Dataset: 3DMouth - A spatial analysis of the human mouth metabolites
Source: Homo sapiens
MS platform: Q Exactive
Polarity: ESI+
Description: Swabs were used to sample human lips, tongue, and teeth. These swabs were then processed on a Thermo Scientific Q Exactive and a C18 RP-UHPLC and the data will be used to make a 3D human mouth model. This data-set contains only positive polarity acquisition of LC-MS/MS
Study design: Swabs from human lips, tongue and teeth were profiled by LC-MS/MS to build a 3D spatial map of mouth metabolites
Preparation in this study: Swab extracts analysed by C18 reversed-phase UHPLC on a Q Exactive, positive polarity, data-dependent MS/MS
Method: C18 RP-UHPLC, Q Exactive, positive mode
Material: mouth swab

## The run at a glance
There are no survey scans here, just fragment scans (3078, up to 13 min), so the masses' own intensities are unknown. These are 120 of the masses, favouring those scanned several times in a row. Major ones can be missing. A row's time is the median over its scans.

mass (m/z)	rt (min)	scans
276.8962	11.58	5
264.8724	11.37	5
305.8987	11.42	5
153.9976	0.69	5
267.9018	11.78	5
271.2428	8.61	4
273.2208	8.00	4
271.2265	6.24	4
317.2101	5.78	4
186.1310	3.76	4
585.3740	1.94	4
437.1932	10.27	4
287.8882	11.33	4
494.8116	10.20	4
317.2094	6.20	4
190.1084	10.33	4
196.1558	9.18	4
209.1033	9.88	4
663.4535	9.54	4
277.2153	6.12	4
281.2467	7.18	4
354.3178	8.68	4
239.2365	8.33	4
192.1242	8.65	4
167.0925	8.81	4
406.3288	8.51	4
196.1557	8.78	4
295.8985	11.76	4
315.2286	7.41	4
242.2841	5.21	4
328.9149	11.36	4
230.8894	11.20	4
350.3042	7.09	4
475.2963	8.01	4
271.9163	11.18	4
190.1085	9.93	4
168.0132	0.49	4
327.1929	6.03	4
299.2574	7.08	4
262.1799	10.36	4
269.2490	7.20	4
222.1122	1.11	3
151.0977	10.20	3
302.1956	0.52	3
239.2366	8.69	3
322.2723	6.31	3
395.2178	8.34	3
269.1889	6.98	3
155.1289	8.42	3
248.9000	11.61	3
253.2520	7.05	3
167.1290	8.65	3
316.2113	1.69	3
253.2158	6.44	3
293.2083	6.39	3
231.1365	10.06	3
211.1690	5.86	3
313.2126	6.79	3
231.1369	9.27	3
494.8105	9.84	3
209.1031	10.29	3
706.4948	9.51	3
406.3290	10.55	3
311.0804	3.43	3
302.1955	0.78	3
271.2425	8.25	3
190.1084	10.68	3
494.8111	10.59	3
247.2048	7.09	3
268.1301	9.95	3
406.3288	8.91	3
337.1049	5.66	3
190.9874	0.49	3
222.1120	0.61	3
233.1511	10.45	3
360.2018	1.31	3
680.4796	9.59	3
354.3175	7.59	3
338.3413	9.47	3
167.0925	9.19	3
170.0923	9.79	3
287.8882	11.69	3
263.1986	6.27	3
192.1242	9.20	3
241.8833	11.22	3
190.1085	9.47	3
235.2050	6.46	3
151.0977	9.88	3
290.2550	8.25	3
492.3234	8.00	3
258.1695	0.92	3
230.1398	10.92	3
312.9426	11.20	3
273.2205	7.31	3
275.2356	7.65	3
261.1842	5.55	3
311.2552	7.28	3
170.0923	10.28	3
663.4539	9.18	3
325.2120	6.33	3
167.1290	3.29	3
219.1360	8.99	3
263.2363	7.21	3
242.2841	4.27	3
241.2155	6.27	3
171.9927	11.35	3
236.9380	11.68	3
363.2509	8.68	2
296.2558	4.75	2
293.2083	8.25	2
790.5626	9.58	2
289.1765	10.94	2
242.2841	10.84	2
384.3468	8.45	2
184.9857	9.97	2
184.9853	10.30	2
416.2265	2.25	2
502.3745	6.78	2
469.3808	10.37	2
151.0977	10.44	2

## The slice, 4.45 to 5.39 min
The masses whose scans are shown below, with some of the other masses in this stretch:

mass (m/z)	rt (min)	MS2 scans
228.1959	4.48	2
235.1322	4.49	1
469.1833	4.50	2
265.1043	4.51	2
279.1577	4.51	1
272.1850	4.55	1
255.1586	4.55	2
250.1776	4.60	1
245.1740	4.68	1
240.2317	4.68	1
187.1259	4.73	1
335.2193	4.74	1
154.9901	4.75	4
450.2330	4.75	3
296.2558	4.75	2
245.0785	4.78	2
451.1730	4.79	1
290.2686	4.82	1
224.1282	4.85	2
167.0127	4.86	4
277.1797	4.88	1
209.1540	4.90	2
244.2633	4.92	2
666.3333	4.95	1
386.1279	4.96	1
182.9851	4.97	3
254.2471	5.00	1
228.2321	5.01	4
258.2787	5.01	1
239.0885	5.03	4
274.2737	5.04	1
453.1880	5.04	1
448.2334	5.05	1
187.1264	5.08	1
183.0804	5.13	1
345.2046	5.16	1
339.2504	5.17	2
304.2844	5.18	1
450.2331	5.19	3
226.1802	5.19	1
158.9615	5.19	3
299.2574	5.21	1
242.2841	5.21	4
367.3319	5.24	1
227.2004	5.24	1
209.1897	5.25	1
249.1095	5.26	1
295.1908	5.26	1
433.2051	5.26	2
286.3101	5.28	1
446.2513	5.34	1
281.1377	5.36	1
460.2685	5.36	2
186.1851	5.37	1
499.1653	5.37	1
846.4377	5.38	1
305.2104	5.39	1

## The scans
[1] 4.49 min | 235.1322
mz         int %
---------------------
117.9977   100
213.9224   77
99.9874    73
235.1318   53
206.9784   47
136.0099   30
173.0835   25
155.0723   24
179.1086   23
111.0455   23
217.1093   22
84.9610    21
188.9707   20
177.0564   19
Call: Unknown.

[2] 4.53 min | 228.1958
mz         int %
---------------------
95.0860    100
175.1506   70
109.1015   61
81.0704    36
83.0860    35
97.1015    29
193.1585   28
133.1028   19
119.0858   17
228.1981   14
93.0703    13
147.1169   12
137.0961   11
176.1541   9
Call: The ion is C13H26NO2+. (p = 1.00). Class: Fatty Acyls.
Fragment ions:
- 81.0704 C6H9+
- 83.0860 C6H11+
- 93.0703 C7H9+
- 95.0860 C7H11+
- 97.1015 C7H13+
- 109.1015 C8H13+
- 119.0858 C9H11+
- 147.1169 C11H15+
- 193.1585 C13H21O+
- 228.1981 precursor

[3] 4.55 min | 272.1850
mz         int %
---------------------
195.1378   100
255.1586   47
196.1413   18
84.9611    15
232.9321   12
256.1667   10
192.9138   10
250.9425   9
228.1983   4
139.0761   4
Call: Ion C14H26NO4+, likely [M+NH4]+ of C14H22O4; structure open. (p = 0.97).
Fragment ions:
- 139.0761 C8H11O2+
- 195.1378 C12H19O2+

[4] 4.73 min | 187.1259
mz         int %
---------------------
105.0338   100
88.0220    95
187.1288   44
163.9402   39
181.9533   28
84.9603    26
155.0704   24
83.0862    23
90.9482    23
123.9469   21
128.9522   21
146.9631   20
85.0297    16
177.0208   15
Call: Ion formula probably C9H19N2S+. This spectrum alone may not be enough to confirm it. Much of the strong signal is not assigned to this ion.

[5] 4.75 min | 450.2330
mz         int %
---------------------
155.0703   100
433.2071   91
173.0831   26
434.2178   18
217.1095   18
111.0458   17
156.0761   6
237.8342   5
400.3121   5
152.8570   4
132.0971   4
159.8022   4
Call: [M+NH4]+ of C20H32O10, probably 1,4,7,14,17,20-hexaoxacyclohexacosane-8,13,21,26-tetrone, O=C1CCCCC(=O)OCCOCCOC(=O)CCCCC(=O)OCCOCCO1. (p = 0.72). Class: Carboxylic acids and derivatives.
Fragment ions:
- 155.0703 C8H11O3+
- 217.1095 C13H15NO2+•
- 433.2071 C20H33O10+
- 434.2178 C20H34O10+•
Possible structures for C20H32O10 [M+NH4]+ (probability):
- 1,4,7,14,17,20-hexaoxacyclohexacosane-8,13,21,26-tetrone, O=C1CCCCC(=O)OCCOCCOC(=O)CCCCC(=O)OCCOCCO1, p=0.72
- something else, p=0.28

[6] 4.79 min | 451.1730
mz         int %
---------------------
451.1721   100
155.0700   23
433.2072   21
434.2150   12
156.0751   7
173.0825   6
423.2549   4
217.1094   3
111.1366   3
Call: Ion formula probably C24H28NaO7+. This ion alone may not settle the call.

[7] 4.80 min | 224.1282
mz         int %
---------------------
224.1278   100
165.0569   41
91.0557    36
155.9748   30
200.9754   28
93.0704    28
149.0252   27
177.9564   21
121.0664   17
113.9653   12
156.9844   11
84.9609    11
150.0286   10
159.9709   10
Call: The ion is C12H18NO3+. A better scan would help confirm this. Much of the strong signal is not assigned to this ion.

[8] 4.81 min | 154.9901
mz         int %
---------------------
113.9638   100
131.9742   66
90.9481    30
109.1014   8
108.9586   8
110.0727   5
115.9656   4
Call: Reads as iron adduct ion (FeC4H7N2O+). (p = 0.92)

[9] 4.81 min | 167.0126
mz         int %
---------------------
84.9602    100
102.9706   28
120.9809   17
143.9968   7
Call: Reads as inorganic or metal-containing ion. (p = 0.80)

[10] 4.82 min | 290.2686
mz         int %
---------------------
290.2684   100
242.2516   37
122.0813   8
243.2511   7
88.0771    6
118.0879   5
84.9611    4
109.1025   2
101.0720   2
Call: Ion formula probably C16H36NO3+. This ion alone may not settle the call.

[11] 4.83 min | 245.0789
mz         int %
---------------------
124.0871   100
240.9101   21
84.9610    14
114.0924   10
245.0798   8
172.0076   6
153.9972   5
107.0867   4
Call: By mass alone: 124.0871 C6H10N3+, 114.0924 C6H12NO+.

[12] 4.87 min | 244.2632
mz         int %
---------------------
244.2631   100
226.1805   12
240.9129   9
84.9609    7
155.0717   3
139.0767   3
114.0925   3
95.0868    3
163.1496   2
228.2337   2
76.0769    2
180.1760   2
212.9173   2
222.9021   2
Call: By mass alone: 76.0769 C3H10NO+.

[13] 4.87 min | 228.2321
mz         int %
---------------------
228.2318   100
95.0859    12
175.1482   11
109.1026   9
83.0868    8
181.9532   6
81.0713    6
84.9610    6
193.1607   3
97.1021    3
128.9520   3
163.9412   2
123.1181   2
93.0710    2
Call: The ion is C14H30NO+. A better scan would help confirm this.

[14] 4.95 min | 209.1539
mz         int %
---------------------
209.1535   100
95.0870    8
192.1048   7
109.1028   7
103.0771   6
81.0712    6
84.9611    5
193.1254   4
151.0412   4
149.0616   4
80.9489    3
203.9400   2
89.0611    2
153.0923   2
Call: The ion is C13H21O2+. A better scan would help confirm this.

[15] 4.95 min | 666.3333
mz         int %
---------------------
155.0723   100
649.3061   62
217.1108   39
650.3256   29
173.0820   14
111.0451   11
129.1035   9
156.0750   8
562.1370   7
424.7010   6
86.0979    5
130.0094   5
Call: By mass alone: 129.1035 C6H13N2O+, 111.0451 C6H7O2+.

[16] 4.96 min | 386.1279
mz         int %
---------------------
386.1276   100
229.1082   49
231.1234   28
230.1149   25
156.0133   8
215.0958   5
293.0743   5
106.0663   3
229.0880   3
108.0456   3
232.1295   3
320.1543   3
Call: Ion C18H20N5O3S+, likely [M+H]+ of C18H19N5O3S; structure open.

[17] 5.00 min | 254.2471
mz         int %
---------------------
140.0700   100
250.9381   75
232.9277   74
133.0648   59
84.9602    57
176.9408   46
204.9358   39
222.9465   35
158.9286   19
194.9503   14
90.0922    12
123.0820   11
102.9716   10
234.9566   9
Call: Ion formula probably C16H32NO+. This ion alone may not settle the call. Much of the strong signal is not assigned to this ion.

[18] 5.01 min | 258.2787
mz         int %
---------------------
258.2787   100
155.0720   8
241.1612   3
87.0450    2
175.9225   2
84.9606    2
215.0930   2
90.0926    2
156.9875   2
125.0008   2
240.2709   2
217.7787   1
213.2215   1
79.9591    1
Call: Ion formula probably C16H36NO+.

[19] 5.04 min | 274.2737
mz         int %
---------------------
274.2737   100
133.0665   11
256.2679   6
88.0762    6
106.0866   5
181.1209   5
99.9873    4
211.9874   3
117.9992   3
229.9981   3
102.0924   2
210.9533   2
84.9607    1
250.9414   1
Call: The ion is C16H36NO2+.

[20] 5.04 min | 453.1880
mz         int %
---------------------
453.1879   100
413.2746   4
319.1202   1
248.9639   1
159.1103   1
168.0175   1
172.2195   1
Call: The ion is C24H30NaO7+. This ion alone may not settle the call.

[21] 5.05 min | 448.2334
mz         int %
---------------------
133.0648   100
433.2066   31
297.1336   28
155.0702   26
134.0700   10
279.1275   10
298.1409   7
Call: Ion C24H34NO7+, likely [M+NH4]+ of C24H30O7; structure open. (p = 0.87).
Fragment ions:
- 133.0648 C9H9O+
- 155.0702 C8H11O3+
- 297.1336 C15H21O6+

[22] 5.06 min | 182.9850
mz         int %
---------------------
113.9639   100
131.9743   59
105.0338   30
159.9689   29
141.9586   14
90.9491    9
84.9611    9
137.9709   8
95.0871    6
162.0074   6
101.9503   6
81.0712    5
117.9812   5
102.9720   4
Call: Reads as inorganic or metal-containing ion. (p = 0.80)

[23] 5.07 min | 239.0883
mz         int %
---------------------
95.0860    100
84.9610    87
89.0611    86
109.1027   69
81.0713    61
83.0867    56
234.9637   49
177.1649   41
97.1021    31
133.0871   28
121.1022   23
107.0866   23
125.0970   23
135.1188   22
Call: By mass alone: 133.0871 C6H13O3+, 125.0970 C8H13O+, 107.0866 C8H11+, 97.1021 C7H13+, 95.0860 C7H11+, 83.0867 C6H11+. Often a marker: 133.0871 (polyethylene glycol unit); isomers are possible.

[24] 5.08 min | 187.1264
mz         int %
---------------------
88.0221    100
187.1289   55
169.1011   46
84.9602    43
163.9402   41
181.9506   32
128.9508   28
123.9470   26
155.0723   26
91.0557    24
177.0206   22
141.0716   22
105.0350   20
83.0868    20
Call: Unassigned.

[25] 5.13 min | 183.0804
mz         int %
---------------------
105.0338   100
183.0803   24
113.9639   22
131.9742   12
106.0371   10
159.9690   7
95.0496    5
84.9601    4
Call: Benzophenone, O=C(c1ccccc1)c1ccccc1; C13H10O, [M+H]+. No standard was run. (p = 0.95).
Fragment ions:
- 95.0496 C6H7O+
- 105.0338 C7H5O+ benzoyl
- 183.0803 precursor
Possible structures for C13H10O [M+H]+ (probability):
- Benzophenone, O=C(c1ccccc1)c1ccccc1, p=0.95
- something else, p=0.05

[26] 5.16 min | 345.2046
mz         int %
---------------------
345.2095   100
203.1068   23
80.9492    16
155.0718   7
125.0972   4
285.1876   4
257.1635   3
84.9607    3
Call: By mass alone: 155.0718 C8H11O3+, 125.0972 C8H13O+.

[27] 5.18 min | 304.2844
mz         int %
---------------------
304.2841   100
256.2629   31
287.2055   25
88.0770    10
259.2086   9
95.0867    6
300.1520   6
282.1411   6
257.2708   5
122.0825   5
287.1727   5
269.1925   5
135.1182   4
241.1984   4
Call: Ion formula probably C17H38NO3+.

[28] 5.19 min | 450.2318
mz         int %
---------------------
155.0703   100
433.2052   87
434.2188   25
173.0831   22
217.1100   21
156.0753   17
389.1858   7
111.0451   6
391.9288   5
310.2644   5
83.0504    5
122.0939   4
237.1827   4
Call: The ion is C20H36NO10+. (p = 0.95). Class: Carboxylic acids and derivatives. A better scan would help confirm this.
Fragment ions:
- 83.0504 C5H7O+
- 111.0451 C6H7O2+
- 155.0703 C8H11O3+
- 217.1100 C13H15NO2+•
- 434.2188 C20H34O10+•

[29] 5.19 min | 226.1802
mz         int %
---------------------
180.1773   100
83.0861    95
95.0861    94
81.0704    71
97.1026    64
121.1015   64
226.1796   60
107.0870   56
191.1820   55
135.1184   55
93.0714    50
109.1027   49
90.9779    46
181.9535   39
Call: Neutral losses: C3H9NO2 to 135.1184. By mass alone: 121.1015 C9H13+, 95.0861 C7H11+, 83.0861 C6H11+, 81.0704 C6H9+.

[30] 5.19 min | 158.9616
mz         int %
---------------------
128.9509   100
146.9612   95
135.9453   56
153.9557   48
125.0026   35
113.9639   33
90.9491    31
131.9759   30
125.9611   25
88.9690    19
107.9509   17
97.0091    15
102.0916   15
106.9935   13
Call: Reads as salt cluster ion. (p = 0.80)

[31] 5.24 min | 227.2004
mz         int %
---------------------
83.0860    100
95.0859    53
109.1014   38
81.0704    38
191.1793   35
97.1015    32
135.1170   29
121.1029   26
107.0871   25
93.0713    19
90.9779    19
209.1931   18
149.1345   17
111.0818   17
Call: Ion C14H27O2+, likely [M+H]+ of C14H26O2; structure open. (p = 0.79).
Fragment ions:
- 81.0704 C6H9+
- 83.0860 C6H11+
- 93.0713 C7H9+
- 95.0859 C7H11+
- 97.1015 C7H13+
- 109.1014 C8H13+
- 111.0818 C7H11O+
- 191.1793 C14H23+

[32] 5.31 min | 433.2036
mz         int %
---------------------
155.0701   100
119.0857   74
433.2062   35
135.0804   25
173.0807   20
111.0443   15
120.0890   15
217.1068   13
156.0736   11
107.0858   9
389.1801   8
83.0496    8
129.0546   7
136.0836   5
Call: Ion C20H33O10+, likely [M+H]+ of C20H32O10; structure open. (p = 0.91). Class: Carboxylic acids and derivatives.
Fragment ions:
- 83.0496 C5H7O+
- 107.0858 C8H11+
- 111.0443 C6H7O2+
- 119.0857 C9H11+
- 129.0546 C6H9O3+
- 135.0804 C9H11O+
- 155.0701 C8H11O3+
- 173.0807 C8H13O4+
- 433.2062 precursor
Possible structures for C20H32O10 [M+H]+ (probability):
- 1,4,7,14,17,20-hexaoxacyclohexacosane-8,13,21,26-tetrone, O=C1CCCCC(=O)OCCOCCOC(=O)CCCCC(=O)OCCOCCO1, p=0.43
- something else, p=0.57

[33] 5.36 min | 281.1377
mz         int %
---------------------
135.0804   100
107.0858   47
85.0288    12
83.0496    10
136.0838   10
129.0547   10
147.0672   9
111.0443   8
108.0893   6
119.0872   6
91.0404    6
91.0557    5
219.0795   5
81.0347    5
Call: The ion is C15H21O5+. (p = 0.99).
Fragment ions:
- 81.0347 C5H5O+
- 83.0496 C5H7O+
- 85.0288 C4H5O2+
- 91.0404 C3H7O3+
- 107.0858 C8H11+
- 111.0443 C6H7O2+
- 129.0547 C6H9O3+
- 135.0804 C9H11O+
Possible structures for C15H22O6 [M+H-H2O]+ (probability):
- Cc1ccc(C2OC(CO)C(O)C(C(O)CO)O2)cc1C, p=0.09
- Cc1ccc(C2OCC(O)C(C(O)C(O)CO)O2)c(C)c1, p=0.05
- something else, p=0.86

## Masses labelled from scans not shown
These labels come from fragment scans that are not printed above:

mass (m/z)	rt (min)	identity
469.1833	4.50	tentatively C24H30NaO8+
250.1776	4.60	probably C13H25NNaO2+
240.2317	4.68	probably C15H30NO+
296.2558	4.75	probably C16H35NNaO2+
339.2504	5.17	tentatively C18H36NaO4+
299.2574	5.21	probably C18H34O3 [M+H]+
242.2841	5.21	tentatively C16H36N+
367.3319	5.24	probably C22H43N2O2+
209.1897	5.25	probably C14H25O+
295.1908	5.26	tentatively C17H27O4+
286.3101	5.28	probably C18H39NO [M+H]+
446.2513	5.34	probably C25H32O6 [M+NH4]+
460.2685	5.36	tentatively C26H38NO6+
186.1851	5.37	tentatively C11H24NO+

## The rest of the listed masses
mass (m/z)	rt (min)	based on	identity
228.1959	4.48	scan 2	C13H26NO2+
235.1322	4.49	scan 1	unknown
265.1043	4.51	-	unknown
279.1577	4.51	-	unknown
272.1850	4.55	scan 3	probably C14H22O4 [M+NH4]+
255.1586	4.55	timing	probably [M+H]+ of the molecule that gives 272.1850 (C14H22O4)
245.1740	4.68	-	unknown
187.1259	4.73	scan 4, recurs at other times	tentatively C9H19N2S+ (the spectrum may be mixed) (perhaps background, or a peak's tail)
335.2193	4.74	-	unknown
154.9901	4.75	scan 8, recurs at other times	probably an iron adduct ion (perhaps background, or a peak's tail)
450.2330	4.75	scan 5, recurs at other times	likely 1,4,7,14,17,20-hexaoxacyclohexacosane-8,13,21,26-tetrone, C20H32O10 [M+NH4]+, usually a lab contaminant (perhaps background, or a peak's tail)
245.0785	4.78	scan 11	unknown
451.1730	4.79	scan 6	tentatively C24H28NaO7+
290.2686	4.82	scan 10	tentatively C16H36NO3+
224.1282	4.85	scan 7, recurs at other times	probably C12H18NO3+ (the spectrum may be mixed) (perhaps background, or a peak's tail)
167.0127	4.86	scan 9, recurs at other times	probably an inorganic or metal-containing ion (perhaps background, or a peak's tail)
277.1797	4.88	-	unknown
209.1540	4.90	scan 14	probably C13H21O2+
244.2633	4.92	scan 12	unknown
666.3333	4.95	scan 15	unknown
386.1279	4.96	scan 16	probably C18H19N5O3S [M+H]+
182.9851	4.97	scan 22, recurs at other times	probably an inorganic or metal-containing ion (perhaps background, or a peak's tail)
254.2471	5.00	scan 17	tentatively C16H32NO+ (the spectrum may be mixed)
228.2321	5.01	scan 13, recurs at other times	probably C14H30NO+ (perhaps background, or a peak's tail)
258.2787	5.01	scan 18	tentatively C16H36NO+
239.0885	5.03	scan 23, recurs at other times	unknown (perhaps background, or a peak's tail)
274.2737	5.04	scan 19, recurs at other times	probably C16H36NO2+ (perhaps background, or a peak's tail)
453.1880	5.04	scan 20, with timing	probably [M+Na]+ of the molecule that gives 448.2334 (C24H30O7)
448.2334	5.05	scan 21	probably C24H30O7 [M+NH4]+
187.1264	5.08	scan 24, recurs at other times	unknown (perhaps background, or a peak's tail)
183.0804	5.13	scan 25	Benzophenone, C13H10O [M+H]+, usually a lab contaminant
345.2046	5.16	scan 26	unknown
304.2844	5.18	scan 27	tentatively C17H38NO3+
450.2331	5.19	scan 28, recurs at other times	probably C20H36NO10+ (perhaps background, or a peak's tail)
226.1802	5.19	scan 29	unknown
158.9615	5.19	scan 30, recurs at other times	probably a salt cluster ion (perhaps background, or a peak's tail)
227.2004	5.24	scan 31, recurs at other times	probably C14H26O2 [M+H]+ (perhaps background, or a peak's tail)
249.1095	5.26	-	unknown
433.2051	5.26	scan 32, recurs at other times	probably C20H32O10 [M+H]+ (perhaps background, or a peak's tail)
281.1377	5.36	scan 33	C15H21O5+
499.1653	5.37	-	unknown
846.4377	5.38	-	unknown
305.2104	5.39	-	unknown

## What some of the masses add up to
- At 4.55 min, 2 masses probably come from one molecule, C14H22O4: 272.1850 [M+NH4]+ and 255.1586 [M+H]+.
- At 5.05 min, 2 masses probably come from one molecule, C24H30O7: 448.2334 [M+NH4]+ and 453.1880 [M+Na]+.